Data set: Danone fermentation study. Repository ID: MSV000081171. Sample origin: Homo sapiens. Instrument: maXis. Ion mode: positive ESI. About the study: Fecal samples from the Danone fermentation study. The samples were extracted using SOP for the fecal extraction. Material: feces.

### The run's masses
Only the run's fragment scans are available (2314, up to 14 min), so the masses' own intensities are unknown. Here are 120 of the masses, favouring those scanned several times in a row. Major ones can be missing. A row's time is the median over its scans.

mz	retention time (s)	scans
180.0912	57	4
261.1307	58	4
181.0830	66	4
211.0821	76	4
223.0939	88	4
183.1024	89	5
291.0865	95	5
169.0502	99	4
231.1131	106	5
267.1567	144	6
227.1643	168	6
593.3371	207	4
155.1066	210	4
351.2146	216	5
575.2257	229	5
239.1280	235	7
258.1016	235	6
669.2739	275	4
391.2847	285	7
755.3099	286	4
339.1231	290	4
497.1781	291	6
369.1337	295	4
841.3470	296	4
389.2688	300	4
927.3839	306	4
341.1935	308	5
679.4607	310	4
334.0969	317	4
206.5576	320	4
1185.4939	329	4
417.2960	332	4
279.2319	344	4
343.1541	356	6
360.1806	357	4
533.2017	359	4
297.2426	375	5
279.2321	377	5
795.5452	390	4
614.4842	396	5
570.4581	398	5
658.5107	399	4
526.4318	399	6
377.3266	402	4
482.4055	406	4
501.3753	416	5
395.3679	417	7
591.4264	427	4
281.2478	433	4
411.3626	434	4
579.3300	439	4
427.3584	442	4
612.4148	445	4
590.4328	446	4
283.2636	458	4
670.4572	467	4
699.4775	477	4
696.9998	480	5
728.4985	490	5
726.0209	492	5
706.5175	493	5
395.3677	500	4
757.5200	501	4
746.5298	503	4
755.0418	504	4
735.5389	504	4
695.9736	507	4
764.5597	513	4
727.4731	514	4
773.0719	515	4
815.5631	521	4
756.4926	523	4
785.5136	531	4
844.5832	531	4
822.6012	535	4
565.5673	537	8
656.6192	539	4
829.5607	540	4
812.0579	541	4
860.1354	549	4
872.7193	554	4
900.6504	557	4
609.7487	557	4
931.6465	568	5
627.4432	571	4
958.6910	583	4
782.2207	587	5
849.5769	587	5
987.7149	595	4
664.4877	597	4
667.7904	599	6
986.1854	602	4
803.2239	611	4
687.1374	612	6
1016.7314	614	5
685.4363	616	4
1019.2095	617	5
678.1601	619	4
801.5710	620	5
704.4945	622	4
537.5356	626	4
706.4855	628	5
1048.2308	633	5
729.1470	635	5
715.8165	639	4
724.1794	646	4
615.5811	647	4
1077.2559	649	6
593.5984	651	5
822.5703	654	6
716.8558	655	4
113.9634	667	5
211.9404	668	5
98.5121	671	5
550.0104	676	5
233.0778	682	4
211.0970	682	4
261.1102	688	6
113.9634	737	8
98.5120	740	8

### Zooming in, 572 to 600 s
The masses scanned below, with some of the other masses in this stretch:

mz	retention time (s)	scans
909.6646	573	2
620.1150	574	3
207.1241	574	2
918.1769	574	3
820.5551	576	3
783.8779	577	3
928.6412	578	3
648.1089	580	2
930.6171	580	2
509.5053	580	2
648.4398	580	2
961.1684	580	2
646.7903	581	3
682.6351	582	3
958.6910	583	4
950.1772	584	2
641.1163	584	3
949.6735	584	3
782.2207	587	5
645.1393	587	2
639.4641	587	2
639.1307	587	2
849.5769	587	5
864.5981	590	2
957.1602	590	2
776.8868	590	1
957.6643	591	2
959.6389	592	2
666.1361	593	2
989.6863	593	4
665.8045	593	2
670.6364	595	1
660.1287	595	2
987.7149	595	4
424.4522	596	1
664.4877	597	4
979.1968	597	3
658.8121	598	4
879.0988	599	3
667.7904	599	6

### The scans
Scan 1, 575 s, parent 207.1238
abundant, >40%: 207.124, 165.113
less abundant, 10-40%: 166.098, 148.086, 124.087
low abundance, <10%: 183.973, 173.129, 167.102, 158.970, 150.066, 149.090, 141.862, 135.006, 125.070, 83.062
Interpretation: Ion formula C10H15N4O+; adduct and structure open.
Peak formulas, by exact mass:
m/z 207.124 C10H15N4O+ (precursor)
m/z 166.098 C8H12N3O+ (C2H3N lost)
m/z 165.113 C8H13N4+ (C2H2O lost)
m/z 148.086 C8H10N3+ (C2H5NO lost)
m/z 124.087 C6H10N3+ (C4H5NO lost)

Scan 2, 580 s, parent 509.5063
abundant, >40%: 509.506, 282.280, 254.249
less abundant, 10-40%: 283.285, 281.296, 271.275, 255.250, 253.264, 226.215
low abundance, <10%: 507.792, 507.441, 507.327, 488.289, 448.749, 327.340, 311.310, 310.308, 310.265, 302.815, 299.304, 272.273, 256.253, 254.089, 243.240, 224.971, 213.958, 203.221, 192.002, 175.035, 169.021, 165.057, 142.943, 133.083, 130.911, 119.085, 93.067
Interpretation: Likely formula C32H64N2O2 ([M+H]+, ion C32H65N2O2+).
Chance of each structure for C32H64N2O2 [M+H]+:
N-[2-(tetradecanoylamino)ethyl]hexadecanamide, CCCCCCCCCCCCCCCC(=O)NCCNC(=O)CCCCCCCCCCCCC (0.50)
not listed (0.50)
Peak formulas, by exact mass:
m/z 509.506 C32H65N2O2+ (precursor)
m/z 282.280 C18H36NO+
m/z 271.275 C16H35N2O+
m/z 254.249 C16H32NO+
m/z 253.264 C16H33N2+

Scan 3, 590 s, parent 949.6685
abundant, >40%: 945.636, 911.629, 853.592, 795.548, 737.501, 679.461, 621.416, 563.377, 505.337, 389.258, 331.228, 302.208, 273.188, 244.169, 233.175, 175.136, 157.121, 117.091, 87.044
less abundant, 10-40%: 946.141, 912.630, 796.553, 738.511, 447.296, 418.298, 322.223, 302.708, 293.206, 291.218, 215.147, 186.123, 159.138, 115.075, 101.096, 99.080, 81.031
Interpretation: By mass alone: 159.138 C9H19O2+, 117.091 C6H13O2+, 115.075 C6H11O2+, 101.096 C6H13O+, 99.080 C6H11O+, 87.044 C4H7O2+.

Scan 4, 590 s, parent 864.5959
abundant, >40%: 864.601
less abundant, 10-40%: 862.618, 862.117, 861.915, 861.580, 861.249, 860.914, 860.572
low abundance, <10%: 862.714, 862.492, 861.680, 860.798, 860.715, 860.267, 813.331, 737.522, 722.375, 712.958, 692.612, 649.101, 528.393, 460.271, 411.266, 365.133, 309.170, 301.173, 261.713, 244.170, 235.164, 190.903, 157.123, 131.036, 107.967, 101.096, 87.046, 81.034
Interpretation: By mass alone: 101.096 C6H13O+, 81.034 C5H5O+.

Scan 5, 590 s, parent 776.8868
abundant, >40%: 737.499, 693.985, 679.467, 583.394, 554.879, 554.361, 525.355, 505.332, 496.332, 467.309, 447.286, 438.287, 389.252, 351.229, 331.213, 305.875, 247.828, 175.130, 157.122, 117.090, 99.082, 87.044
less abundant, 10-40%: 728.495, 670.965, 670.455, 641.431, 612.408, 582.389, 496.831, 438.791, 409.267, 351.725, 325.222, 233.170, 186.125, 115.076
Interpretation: By mass alone: 157.122 C9H17O2+, 115.076 C6H11O2+, 87.044 C4H7O2+.

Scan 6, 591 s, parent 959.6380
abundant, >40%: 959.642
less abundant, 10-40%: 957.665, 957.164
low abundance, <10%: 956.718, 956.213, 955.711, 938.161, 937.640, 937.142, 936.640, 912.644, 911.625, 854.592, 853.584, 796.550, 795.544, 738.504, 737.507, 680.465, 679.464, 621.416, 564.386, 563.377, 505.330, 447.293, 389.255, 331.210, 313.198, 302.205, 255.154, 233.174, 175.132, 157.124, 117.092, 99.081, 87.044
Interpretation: By mass alone: 99.081 C6H11O+, 87.044 C4H7O2+.

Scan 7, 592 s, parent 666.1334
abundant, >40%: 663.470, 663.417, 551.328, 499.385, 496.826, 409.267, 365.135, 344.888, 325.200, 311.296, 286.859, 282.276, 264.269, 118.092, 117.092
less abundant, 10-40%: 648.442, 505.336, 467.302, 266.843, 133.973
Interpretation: Best ion formula, uncertain: C21H30N7O14P2+. This scan alone may not settle the call.

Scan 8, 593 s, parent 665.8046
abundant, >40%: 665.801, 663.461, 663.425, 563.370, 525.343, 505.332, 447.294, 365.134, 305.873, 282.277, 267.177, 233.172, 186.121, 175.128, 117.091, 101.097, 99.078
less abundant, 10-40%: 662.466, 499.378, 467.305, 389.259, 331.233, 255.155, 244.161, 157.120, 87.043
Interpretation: Likely inorganic or metal-containing ion. This scan alone may not settle the call.

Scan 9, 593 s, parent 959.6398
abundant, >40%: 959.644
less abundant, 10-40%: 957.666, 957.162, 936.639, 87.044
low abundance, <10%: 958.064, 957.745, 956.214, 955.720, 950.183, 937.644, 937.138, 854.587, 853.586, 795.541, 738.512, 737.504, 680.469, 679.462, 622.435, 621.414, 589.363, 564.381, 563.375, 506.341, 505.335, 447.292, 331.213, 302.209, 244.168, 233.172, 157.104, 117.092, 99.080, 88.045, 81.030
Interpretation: By mass alone: 99.080 C6H11O+, 87.044 C4H7O2+.

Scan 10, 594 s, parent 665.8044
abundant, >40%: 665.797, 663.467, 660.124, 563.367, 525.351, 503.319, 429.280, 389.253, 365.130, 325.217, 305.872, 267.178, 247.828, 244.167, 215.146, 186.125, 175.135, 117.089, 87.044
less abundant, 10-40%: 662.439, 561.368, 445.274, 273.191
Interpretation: Likely inorganic or metal-containing ion. This scan alone may not settle the call.

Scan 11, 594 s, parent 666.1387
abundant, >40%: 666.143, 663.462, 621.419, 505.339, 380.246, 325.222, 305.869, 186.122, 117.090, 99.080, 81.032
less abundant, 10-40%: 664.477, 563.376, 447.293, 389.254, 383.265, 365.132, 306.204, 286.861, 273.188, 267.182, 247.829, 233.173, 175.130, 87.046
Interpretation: Likely inorganic or metal-containing ion. This scan alone may not settle the call.

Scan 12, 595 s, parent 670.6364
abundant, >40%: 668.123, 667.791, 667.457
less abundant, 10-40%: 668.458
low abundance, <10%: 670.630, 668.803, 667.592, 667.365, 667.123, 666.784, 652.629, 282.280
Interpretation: Best ion formula, uncertain: C41H84NO5+. Much of the strong signal is not assigned to this ion.

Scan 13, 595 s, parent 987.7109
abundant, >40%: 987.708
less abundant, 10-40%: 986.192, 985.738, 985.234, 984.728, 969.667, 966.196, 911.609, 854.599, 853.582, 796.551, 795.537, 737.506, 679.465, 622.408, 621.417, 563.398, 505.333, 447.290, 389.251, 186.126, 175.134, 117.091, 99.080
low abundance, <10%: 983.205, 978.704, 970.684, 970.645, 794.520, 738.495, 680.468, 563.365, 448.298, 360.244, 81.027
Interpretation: Neutral losses: NH3 to 970.684. By mass alone: 117.091 C6H13O2+, 99.080 C6H11O+.

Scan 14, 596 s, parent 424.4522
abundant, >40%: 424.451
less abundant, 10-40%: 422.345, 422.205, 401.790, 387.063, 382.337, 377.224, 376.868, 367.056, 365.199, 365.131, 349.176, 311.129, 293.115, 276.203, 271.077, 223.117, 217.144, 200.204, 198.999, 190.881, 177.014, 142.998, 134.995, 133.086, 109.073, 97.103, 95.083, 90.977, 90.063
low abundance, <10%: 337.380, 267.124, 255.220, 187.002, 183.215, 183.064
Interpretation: Best ion formula, uncertain: C28H58NO+. This scan alone may not settle the call. Much of the strong signal is not assigned to this ion.

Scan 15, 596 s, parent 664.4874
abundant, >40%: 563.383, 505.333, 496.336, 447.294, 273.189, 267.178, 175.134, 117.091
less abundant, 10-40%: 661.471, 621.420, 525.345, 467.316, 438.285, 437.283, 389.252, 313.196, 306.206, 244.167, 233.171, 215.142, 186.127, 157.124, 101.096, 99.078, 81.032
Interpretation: By mass alone: 117.091 C6H13O2+, 101.096 C6H13O+.

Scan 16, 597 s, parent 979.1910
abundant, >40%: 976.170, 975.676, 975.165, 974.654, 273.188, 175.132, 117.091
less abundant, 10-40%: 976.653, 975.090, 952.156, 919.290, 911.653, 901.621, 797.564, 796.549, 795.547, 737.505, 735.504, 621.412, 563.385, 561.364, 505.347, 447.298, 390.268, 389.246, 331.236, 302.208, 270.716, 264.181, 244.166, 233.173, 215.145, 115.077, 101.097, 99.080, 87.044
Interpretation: By mass alone: 117.091 C6H13O2+, 99.080 C6H11O+, 87.044 C4H7O2+.

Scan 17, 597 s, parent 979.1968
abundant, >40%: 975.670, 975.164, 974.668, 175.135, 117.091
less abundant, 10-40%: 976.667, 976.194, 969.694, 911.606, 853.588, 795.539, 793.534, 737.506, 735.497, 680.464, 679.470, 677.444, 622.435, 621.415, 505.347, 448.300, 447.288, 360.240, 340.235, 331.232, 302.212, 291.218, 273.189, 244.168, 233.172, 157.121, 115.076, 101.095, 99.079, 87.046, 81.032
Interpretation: By mass alone: 117.091 C6H13O2+, 115.076 C6H11O2+.

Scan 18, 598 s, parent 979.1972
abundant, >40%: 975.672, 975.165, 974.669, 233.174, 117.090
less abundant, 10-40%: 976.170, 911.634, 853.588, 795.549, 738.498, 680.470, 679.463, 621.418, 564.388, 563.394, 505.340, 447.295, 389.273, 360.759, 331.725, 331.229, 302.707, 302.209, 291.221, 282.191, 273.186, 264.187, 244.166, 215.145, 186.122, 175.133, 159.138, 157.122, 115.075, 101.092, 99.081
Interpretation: By mass alone: 159.138 C9H19O2+, 157.122 C9H17O2+.

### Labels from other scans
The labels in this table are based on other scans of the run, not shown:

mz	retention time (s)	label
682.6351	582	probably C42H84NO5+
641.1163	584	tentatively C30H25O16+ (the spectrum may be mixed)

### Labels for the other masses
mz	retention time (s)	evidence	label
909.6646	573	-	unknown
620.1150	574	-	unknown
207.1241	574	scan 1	C10H15N4O+
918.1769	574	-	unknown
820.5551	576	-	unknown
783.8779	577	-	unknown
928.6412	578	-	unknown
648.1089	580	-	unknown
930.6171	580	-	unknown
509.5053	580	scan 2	probably C32H64N2O2 [M+H]+
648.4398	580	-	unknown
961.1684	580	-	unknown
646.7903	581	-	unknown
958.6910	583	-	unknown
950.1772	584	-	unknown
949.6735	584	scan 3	unknown
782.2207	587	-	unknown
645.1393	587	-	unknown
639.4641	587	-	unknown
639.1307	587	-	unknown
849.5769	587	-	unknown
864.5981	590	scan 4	unknown
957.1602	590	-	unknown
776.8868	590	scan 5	unknown
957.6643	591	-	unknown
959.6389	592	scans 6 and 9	unknown
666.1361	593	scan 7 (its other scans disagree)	tentatively C21H30N7O14P2+
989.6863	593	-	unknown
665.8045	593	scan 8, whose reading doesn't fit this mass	unknown
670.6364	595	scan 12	tentatively C41H84NO5+ (the spectrum may be mixed)
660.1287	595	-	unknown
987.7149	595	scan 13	unknown
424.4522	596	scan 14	tentatively C28H58NO+ (the spectrum may be mixed)
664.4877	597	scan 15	unknown
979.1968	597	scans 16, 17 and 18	unknown
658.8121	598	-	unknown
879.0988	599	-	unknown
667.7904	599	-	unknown